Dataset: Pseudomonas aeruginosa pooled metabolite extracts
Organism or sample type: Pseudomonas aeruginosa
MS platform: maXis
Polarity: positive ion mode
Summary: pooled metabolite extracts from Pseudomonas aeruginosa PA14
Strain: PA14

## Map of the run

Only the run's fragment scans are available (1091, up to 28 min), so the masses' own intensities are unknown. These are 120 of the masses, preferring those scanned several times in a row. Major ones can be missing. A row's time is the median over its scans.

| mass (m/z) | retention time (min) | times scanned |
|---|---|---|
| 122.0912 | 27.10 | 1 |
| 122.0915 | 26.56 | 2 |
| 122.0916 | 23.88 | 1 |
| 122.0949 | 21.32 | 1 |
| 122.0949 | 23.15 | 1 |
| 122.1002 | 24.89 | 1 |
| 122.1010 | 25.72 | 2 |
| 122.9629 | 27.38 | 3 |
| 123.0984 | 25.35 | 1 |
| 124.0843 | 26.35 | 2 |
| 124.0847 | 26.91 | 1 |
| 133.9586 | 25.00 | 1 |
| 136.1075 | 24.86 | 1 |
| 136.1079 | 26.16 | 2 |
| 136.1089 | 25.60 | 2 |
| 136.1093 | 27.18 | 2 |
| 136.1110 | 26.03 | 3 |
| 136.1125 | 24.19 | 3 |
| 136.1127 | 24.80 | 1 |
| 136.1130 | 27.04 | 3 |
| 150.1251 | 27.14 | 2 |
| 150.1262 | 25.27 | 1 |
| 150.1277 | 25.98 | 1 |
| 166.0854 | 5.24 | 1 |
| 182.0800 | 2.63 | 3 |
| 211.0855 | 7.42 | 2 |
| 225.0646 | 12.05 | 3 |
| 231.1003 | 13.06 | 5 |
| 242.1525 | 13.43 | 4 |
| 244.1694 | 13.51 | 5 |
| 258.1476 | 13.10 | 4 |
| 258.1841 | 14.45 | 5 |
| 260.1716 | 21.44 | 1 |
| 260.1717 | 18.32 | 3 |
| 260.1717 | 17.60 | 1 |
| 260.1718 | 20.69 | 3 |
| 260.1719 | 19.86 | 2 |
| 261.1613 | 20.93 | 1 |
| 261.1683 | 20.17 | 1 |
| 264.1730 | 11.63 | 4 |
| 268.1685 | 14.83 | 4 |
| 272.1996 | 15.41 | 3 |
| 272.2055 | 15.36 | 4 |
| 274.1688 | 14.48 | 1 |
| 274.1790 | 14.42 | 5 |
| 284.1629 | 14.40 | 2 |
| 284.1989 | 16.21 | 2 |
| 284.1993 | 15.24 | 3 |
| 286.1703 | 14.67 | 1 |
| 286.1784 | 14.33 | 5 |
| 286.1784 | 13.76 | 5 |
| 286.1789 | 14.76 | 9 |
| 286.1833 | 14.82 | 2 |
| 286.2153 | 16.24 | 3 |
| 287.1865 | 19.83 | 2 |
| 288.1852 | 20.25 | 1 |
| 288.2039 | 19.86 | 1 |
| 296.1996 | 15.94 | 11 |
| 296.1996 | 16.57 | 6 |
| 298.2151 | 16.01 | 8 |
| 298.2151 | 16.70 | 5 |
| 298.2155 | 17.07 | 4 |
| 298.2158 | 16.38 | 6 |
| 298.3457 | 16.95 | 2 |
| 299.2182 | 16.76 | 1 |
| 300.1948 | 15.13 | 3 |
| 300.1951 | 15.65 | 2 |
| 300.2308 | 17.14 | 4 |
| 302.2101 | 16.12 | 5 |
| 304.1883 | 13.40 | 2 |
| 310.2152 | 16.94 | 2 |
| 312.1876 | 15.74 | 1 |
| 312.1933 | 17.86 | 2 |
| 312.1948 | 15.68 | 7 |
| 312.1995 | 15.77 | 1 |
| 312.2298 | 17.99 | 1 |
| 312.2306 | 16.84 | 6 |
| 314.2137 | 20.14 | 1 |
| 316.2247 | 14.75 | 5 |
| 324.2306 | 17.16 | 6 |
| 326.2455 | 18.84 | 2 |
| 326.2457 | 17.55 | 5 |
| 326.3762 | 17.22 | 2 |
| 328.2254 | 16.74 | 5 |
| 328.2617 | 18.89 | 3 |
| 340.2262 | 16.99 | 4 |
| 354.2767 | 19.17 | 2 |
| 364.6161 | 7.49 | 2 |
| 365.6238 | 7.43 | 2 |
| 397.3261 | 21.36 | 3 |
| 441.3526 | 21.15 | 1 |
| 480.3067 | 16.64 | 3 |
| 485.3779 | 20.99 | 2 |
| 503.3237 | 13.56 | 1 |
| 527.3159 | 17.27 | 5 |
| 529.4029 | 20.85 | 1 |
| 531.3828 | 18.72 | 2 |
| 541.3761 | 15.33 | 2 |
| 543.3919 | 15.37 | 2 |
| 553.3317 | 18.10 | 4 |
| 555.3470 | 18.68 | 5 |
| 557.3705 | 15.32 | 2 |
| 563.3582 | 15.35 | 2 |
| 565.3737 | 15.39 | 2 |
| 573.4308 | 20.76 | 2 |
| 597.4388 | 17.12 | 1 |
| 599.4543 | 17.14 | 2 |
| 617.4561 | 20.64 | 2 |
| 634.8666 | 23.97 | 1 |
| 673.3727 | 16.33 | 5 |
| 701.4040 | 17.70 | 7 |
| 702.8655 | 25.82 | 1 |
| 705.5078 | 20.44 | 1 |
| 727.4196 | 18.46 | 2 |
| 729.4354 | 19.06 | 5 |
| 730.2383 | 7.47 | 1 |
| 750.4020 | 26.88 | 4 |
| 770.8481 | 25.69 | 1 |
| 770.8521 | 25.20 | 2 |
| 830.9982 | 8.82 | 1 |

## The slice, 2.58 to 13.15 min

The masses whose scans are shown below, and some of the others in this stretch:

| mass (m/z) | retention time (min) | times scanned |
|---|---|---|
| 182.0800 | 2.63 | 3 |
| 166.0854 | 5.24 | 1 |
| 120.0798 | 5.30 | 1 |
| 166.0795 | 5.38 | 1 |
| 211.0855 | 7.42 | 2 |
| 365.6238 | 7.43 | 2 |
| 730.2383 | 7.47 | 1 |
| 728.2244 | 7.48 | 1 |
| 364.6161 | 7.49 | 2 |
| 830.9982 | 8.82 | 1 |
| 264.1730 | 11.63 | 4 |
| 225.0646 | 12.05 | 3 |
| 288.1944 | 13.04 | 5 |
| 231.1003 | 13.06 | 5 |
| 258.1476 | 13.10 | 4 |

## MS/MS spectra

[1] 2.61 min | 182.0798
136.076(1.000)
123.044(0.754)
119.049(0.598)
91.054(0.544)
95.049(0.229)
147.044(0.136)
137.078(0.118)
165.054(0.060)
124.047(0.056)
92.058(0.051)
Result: Neutral formula C9H11NO3 ([M+H]+); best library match Tyrosine, SMILES NC(Cc1ccc(O)cc1)C(=O)O. Class: Organic acids and derivatives > Carboxylic acids and derivatives.
Peak formulas, by exact mass:
- m/z 91.054 C7H7+ loss of C2H5NO3
- m/z 95.049 C6H7O+ loss of C3H5NO2
- m/z 119.049 C8H7O+ loss of CH5NO2
- m/z 123.044 C7H7O2+ loss of C2H5NO
- m/z 136.076 C8H10NO+ loss of CH2O2
- m/z 147.044 C9H7O2+ loss of H2O + NH3

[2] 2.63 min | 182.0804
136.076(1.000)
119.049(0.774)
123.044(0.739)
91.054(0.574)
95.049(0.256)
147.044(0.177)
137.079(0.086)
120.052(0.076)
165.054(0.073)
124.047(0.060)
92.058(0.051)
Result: [M+H]+, C9H11NO3, c1cc(O)ccc1CC(N)C(=O)O, Tyrosine [level 2].
Peak formulas, by exact mass:
- m/z 91.054 C7H7+ loss of C2H5NO3
- m/z 95.049 C6H7O+ loss of C3H5NO2
- m/z 119.049 C8H7O+ loss of CH5NO2
- m/z 123.044 C7H7O2+ loss of C2H5NO
- m/z 136.076 C8H10NO+ loss of CH2O2
- m/z 147.044 C9H7O2+ loss of H2O + NH3

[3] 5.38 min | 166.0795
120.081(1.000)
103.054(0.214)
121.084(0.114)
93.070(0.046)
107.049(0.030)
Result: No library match. Formula: undetermined.

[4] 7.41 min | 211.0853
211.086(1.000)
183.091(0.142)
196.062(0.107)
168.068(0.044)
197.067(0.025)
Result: [M+H]+ of C13H10N2O, probably Pyocyanin, C[n+]1c2ccccc2nc2c([O-])cccc21. (p = 0.89). Likely class: Diazanaphthalenes.
Peak formulas, by exact mass:
- m/z 168.068 C11H8N2+•
- m/z 183.091 C12H11N2+ loss of CO
- m/z 196.062 C12H8N2O+•
- m/z 211.086 C13H11N2O+ (precursor)
Chance of each structure for C13H10N2O [M+H]+:
- Pyocyanin, C[n+]1c2ccccc2nc2c([O-])cccc21 (0.89)
- not listed (0.11)

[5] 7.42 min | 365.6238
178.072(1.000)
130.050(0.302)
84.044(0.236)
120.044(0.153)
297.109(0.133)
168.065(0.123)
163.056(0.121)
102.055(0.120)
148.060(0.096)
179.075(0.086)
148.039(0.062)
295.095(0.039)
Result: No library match. Formula: undetermined. Small ions: 130.050 C5H8NO3+, 102.055 C4H8NO2+, 84.044 C4H6NO+.

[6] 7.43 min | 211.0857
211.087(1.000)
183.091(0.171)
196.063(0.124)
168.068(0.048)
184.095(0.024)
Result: [M+H]+ of C13H10N2O, probably Pyocyanin, C[n+]1c2ccccc2nc2c([O-])cccc21. (p = 0.88). Likely class: Diazanaphthalenes.
Peak formulas, by exact mass:
- m/z 168.068 C11H8N2+•
- m/z 183.091 C12H11N2+ loss of CO
- m/z 196.063 C12H8N2O+•
- m/z 211.087 C13H11N2O+ (precursor)
Chance of each structure for C13H10N2O [M+H]+:
- Pyocyanin, C[n+]1c2ccccc2nc2c([O-])cccc21 (0.88)
- not listed (0.12)

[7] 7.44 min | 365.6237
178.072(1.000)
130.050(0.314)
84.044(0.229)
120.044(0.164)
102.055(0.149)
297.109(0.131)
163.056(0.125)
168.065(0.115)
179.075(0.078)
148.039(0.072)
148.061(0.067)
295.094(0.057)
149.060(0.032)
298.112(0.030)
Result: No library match. Formula: undetermined. Small ions: 130.050 C5H8NO3+, 102.055 C4H8NO2+, 84.044 C4H6NO+.

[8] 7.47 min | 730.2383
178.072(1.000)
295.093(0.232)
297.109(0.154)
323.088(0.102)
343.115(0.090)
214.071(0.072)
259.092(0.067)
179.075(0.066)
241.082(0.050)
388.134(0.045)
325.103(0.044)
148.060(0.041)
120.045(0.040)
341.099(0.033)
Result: Ion formula probably C30H36N9O13+. (p = 0.74).
Peak formulas, by exact mass:
- m/z 120.045 C7H6NO+
- m/z 148.060 C5H10NO4+
- m/z 214.071 C9H12NO5+

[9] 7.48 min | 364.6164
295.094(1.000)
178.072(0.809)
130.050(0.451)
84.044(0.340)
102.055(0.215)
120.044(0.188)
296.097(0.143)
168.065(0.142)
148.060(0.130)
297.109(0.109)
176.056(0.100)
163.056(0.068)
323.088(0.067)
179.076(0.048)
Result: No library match. Formula: undetermined. Small ions: 130.050 C5H8NO3+, 102.055 C4H8NO2+, 84.044 C4H6NO+.

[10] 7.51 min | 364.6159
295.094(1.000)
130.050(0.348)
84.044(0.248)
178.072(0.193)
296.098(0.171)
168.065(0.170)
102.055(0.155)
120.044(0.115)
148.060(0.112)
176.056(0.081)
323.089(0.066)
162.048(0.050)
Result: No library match. Formula: undetermined. Small ions: 130.050 C5H8NO3+, 102.055 C4H8NO2+, 84.044 C4H6NO+.

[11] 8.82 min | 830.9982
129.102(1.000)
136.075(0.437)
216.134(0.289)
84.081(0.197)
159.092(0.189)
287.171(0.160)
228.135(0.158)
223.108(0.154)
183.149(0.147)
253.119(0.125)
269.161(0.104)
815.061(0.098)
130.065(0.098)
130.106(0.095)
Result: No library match. Formula: undetermined. Small ions: 130.065 C9H8N+, 84.081 C5H10N+.

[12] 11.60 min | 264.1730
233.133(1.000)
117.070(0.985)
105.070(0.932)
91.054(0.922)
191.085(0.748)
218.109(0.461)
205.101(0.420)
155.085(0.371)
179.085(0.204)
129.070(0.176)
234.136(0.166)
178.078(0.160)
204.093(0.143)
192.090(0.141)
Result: C19H21N, seen as [M+H]+. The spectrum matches Nortriptyline, c1cccc2c1CCc1ccccc1C2=CCCNC (MSI level 2). Class: Benzenoids / Dibenzocycloheptenes.
Peak formulas, by exact mass:
- m/z 91.054 C7H7+ benzyl/tropylium
- m/z 105.070 C8H9+
- m/z 117.070 C9H9+
- m/z 129.070 C10H9+
- m/z 155.085 C12H11+
- m/z 178.078 C14H10+•
- m/z 179.085 C14H11+ loss of C5H11N
- m/z 191.085 C15H11+ loss of C4H11N
- m/z 204.093 C16H12+•
- m/z 205.101 C16H13+ (*C=C1c2ccccc2CCc2ccccc21)
- m/z 218.109 C17H14+•
- m/z 233.133 C18H17+ loss of CH5N

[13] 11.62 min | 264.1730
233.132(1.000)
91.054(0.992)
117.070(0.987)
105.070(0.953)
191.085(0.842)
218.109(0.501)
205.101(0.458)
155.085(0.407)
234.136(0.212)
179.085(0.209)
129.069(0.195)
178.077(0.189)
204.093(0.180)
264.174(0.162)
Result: C19H21N, seen as [M+H]+. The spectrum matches Nortriptyline, CNCCC=C1c2ccccc2CCc2ccccc21 (MSI level 2).
Peak formulas, by exact mass:
- m/z 91.054 C7H7+ benzyl/tropylium
- m/z 105.070 C8H9+
- m/z 117.070 C9H9+
- m/z 129.069 C10H9+
- m/z 155.085 C12H11+
- m/z 178.077 C14H10+•
- m/z 179.085 C14H11+ loss of C5H11N
- m/z 191.085 C15H11+ loss of C4H11N
- m/z 204.093 C16H12+•
- m/z 205.101 C16H13+ (*C=C1c2ccccc2CCc2ccccc21)
- m/z 218.109 C17H14+•
- m/z 233.132 C18H17+ loss of CH5N
- m/z 264.174 C19H22N+ (precursor)

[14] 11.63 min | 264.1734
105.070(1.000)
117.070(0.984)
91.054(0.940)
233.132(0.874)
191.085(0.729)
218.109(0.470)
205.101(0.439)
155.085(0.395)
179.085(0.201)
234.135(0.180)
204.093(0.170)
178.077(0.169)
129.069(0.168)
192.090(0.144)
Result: [M+H]+ of Nortriptyline (C19H21N); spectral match. CNCCC=C1c2ccccc2CCc2ccccc21. Class: Benzenoids > Dibenzocycloheptenes.
Peak formulas, by exact mass:
- m/z 91.054 C7H7+ benzyl/tropylium
- m/z 105.070 C8H9+
- m/z 117.070 C9H9+
- m/z 129.069 C10H9+
- m/z 155.085 C12H11+
- m/z 178.077 C14H10+•
- m/z 179.085 C14H11+ loss of C5H11N
- m/z 191.085 C15H11+ loss of C4H11N
- m/z 204.093 C16H12+•
- m/z 205.101 C16H13+ (*C=C1c2ccccc2CCc2ccccc21)
- m/z 218.109 C17H14+•
- m/z 233.132 C18H17+ loss of CH5N

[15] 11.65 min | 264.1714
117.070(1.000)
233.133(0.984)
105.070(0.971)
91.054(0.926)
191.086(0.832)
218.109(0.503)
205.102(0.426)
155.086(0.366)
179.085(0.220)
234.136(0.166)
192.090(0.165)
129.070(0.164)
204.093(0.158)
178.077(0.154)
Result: The ion is C19H22N+. (p = 1.00). Likely class: Dibenzocycloheptenes.
Peak formulas, by exact mass:
- m/z 91.054 C7H7+
- m/z 105.070 C8H9+
- m/z 117.070 C9H9+
- m/z 129.070 C10H9+
- m/z 155.086 C12H11+
- m/z 178.077 C14H10+•
- m/z 179.085 C14H11+ loss of C5H11N
- m/z 191.086 C15H11+ loss of C4H11N
- m/z 204.093 C16H12+•
- m/z 205.102 C16H13+ loss of C3H9N
- m/z 218.109 C17H14+•
- m/z 233.133 C18H17+ loss of CH5N

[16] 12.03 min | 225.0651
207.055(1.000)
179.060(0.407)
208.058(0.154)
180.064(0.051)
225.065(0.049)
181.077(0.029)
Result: C13H8N2O2, seen as [M+H]+; assigned to phenazine-1-carboxylic acid, O=C(O)c1cccc2nc3ccccc3nc12. (p = 0.95). Likely class: Diazanaphthalenes.
Peak formulas, by exact mass:
- m/z 179.060 C12H7N2+ loss of CH2O2
- m/z 207.055 C13H7N2O+ loss of H2O
- m/z 225.065 C13H9N2O2+ (precursor)
Chance of each structure for C13H8N2O2 [M+H]+:
- phenazine-1-carboxylic acid, O=C(O)c1cccc2nc3ccccc3nc12 (0.95)
- not listed (0.05)

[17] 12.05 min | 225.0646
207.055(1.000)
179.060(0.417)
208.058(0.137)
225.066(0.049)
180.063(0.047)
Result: C13H8N2O2, seen as [M+H]+; assigned to phenazine-1-carboxylic acid, O=C(O)c1cccc2nc3ccccc3nc12. (p = 0.95). Likely class: Diazanaphthalenes.
Peak formulas, by exact mass:
- m/z 179.060 C12H7N2+ loss of CH2O2
- m/z 207.055 C13H7N2O+ loss of H2O
- m/z 225.066 C13H9N2O2+ (precursor)
Chance of each structure for C13H8N2O2 [M+H]+:
- phenazine-1-carboxylic acid, O=C(O)c1cccc2nc3ccccc3nc12 (0.95)
- not listed (0.05)

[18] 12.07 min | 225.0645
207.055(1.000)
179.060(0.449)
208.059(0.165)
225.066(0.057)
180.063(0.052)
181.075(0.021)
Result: C13H8N2O2, seen as [M+H]+; assigned to phenazine-1-carboxylic acid, O=C(O)c1cccc2nc3ccccc3nc12. (p = 0.95). Likely class: Diazanaphthalenes.
Peak formulas, by exact mass:
- m/z 179.060 C12H7N2+ loss of CH2O2
- m/z 207.055 C13H7N2O+ loss of H2O
- m/z 225.066 C13H9N2O2+ (precursor)
Chance of each structure for C13H8N2O2 [M+H]+:
- phenazine-1-carboxylic acid, O=C(O)c1cccc2nc3ccccc3nc12 (0.95)
- not listed (0.05)

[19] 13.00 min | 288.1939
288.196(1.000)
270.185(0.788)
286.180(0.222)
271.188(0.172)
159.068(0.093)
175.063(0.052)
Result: The ion is C18H26NO2+. (p = 0.92).
Peak formulas, by exact mass:
- m/z 159.068 C10H9NO+•
- m/z 270.185 C18H24NO+ loss of H2O
- m/z 288.196 C18H26NO2+ (precursor)

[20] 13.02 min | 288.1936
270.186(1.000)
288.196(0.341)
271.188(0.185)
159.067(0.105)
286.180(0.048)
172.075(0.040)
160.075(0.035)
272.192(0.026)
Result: The ion is C18H26NO2+. (p = 1.00). Likely class: Quinolines and derivatives.
Peak formulas, by exact mass:
- m/z 159.067 C10H9NO+•
- m/z 172.075 C11H10NO+
- m/z 270.186 C18H24NO+ loss of H2O
- m/z 288.196 C18H26NO2+ (precursor)

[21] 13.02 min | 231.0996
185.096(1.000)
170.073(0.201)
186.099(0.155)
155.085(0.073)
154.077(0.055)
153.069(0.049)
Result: Ion C14H15O3+, likely [M+H]+ of C14H14O3; structure open. (p = 0.97). Likely class: Naphthalenes.
Peak formulas, by exact mass:
- m/z 153.069 C12H9+ loss of C2H6O3
- m/z 155.085 C12H11+ loss of C2H4O3
- m/z 170.073 C12H10O+•
- m/z 185.096 C13H13O+ loss of CH2O2

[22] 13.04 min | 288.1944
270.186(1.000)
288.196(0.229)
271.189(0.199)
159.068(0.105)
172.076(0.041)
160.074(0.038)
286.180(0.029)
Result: The ion is C18H26NO2+. (p = 1.00). Likely class: Quinolines and derivatives.
Peak formulas, by exact mass:
- m/z 159.068 C10H9NO+•
- m/z 172.076 C11H10NO+
- m/z 270.186 C18H24NO+ loss of H2O
- m/z 288.196 C18H26NO2+ (precursor)

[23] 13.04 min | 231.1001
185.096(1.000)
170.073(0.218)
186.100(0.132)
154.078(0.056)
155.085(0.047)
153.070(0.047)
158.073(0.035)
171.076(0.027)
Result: Ion C14H15O3+, likely [M+H]+ of C14H14O3; structure open. (p = 0.97). Likely class: Naphthalenes.
Peak formulas, by exact mass:
- m/z 153.070 C12H9+ loss of C2H6O3
- m/z 155.085 C12H11+ loss of C2H4O3
- m/z 170.073 C12H10O+•
- m/z 185.096 C13H13O+ loss of CH2O2

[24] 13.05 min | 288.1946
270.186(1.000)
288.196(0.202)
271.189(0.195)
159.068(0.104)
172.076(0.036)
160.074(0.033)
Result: The ion is C18H26NO2+. (p = 1.00).
Peak formulas, by exact mass:
- m/z 159.068 C10H9NO+•
- m/z 270.186 C18H24NO+ loss of H2O
- m/z 288.196 C18H26NO2+ (precursor)

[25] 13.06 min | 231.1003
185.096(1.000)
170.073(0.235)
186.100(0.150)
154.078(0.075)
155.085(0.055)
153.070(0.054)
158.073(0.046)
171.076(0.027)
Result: Ion C14H15O3+, likely [M+H]+ of C14H14O3; structure open. (p = 0.97). Likely class: Naphthalenes.
Peak formulas, by exact mass:
- m/z 153.070 C12H9+ loss of C2H6O3
- m/z 155.085 C12H11+ loss of C2H4O3
- m/z 170.073 C12H10O+•
- m/z 185.096 C13H13O+ loss of CH2O2

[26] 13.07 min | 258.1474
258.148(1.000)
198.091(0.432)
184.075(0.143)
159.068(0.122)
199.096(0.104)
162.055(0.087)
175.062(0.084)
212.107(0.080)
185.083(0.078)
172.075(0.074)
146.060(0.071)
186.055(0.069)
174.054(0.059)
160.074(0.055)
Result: Formula C16H19NO2 ([M+H]+), rings plus double bonds: 8. No structure assigned.
Peak formulas, by exact mass:
- m/z 146.060 C9H8NO+
- m/z 159.068 C10H9NO+•
- m/z 160.074 C10H10NO+ loss of C6H10O
- m/z 162.055 C9H8NO2+ loss of C7H12
- m/z 172.075 C11H10NO+ loss of C5H10O
- m/z 174.054 C10H8NO2+ loss of C6H12
- m/z 175.062 C10H9NO2+•
- m/z 184.075 C12H10NO+ loss of C4H10O
- m/z 185.083 C12H11NO+•
- m/z 186.055 C11H8NO2+ loss of C5H12
- m/z 198.091 C13H12NO+ loss of C3H8O
- m/z 212.107 C14H14NO+ loss of C2H6O
- m/z 258.148 C16H20NO2+ (precursor)

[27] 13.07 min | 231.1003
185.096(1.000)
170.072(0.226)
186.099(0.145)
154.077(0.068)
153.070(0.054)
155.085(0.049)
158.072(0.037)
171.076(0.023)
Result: Ion C14H15O3+, likely [M+H]+ of C14H14O3; structure open. (p = 0.97). Likely class: Naphthalenes.
Peak formulas, by exact mass:
- m/z 153.070 C12H9+ loss of C2H6O3
- m/z 155.085 C12H11+ loss of C2H4O3
- m/z 170.072 C12H10O+•
- m/z 185.096 C13H13O+ loss of CH2O2

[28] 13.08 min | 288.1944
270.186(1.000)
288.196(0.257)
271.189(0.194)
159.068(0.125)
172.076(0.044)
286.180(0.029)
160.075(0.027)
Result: The ion is C18H26NO2+. (p = 1.00). Likely class: Quinolines and derivatives.
Peak formulas, by exact mass:
- m/z 159.068 C10H9NO+•
- m/z 172.076 C11H10NO+
- m/z 270.186 C18H24NO+ loss of H2O
- m/z 288.196 C18H26NO2+ (precursor)

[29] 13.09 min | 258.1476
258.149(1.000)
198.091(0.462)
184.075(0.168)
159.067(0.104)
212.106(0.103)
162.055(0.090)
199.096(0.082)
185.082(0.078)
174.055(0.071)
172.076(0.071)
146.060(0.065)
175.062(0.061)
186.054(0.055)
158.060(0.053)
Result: Level 4: C16H19NO2 | [M+H]+.
Peak formulas, by exact mass:
- m/z 146.060 C9H8NO+
- m/z 158.060 C10H8NO+
- m/z 159.067 C10H9NO+•
- m/z 162.055 C9H8NO2+ loss of C7H12
- m/z 172.076 C11H10NO+ loss of C5H10O
- m/z 174.055 C10H8NO2+ loss of C6H12
- m/z 175.062 C10H9NO2+•
- m/z 184.075 C12H10NO+ loss of C4H10O
- m/z 185.082 C12H11NO+•
- m/z 186.054 C11H8NO2+ loss of C5H12
- m/z 198.091 C13H12NO+ loss of C3H8O
- m/z 212.106 C14H14NO+ loss of C2H6O
- m/z 258.149 C16H20NO2+ (precursor)

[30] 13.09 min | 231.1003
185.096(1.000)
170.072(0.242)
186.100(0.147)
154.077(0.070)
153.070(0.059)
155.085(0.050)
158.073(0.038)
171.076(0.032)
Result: Ion C14H15O3+, likely [M+H]+ of C14H14O3; structure open. (p = 0.97). Likely class: Naphthalenes.
Peak formulas, by exact mass:
- m/z 153.070 C12H9+ loss of C2H6O3
- m/z 155.085 C12H11+ loss of C2H4O3
- m/z 170.072 C12H10O+•
- m/z 185.096 C13H13O+ loss of CH2O2

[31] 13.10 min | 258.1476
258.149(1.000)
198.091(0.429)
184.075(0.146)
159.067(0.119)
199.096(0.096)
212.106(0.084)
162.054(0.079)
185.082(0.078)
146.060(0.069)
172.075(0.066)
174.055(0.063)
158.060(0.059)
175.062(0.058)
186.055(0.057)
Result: Formula C16H19NO2 ([M+H]+), rings plus double bonds: 8. No structure assigned.
Peak formulas, by exact mass:
- m/z 146.060 C9H8NO+
- m/z 158.060 C10H8NO+
- m/z 159.067 C10H9NO+•
- m/z 162.054 C9H8NO2+ loss of C7H12
- m/z 172.075 C11H10NO+ loss of C5H10O
- m/z 174.055 C10H8NO2+ loss of C6H12
- m/z 175.062 C10H9NO2+•
- m/z 184.075 C12H10NO+ loss of C4H10O
- m/z 185.082 C12H11NO+•
- m/z 186.055 C11H8NO2+ loss of C5H12
- m/z 198.091 C13H12NO+ loss of C3H8O
- m/z 212.106 C14H14NO+ loss of C2H6O
- m/z 258.149 C16H20NO2+ (precursor)

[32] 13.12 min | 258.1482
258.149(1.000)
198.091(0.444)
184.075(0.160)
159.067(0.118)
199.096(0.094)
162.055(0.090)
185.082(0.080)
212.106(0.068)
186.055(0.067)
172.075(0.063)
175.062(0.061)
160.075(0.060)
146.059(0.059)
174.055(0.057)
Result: Level 4: C16H19NO2 | [M+H]+.
Peak formulas, by exact mass:
- m/z 146.059 C9H8NO+
- m/z 159.067 C10H9NO+•
- m/z 160.075 C10H10NO+ loss of C6H10O
- m/z 162.055 C9H8NO2+ loss of C7H12
- m/z 172.075 C11H10NO+ loss of C5H10O
- m/z 174.055 C10H8NO2+ loss of C6H12
- m/z 175.062 C10H9NO2+•
- m/z 184.075 C12H10NO+ loss of C4H10O
- m/z 185.082 C12H11NO+•
- m/z 186.055 C11H8NO2+ loss of C5H12
- m/z 198.091 C13H12NO+ loss of C3H8O
- m/z 212.106 C14H14NO+ loss of C2H6O
- m/z 258.149 C16H20NO2+ (precursor)

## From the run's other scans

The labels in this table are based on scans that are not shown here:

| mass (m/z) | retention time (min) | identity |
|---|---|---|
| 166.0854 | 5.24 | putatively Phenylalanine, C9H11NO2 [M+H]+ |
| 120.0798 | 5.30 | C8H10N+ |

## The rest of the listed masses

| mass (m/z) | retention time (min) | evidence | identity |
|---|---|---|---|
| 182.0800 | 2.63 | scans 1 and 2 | putatively Tyrosine, C9H11NO3 [M+H]+ |
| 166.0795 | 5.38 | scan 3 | unassigned |
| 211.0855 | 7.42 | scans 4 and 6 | likely Pyocyanin, C13H10N2O [M+H]+ |
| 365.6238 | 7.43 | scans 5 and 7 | unassigned |
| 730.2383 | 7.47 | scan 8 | tentatively C30H36N9O13+ |
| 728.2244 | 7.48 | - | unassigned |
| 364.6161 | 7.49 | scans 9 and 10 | unassigned |
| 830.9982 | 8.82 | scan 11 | unassigned |
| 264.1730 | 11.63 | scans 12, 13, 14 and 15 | putatively Nortriptyline, C19H21N [M+H]+ |
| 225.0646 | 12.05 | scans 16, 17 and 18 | phenazine-1-carboxylic acid, C13H8N2O2 [M+H]+ |
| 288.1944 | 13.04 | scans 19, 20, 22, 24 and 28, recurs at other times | C18H26NO2+ (perhaps background, or a peak's tail) |
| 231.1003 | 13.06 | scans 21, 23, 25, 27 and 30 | probably C14H14O3 [M+H]+ |
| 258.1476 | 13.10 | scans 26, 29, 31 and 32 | probably C16H19NO2 [M+H]+ |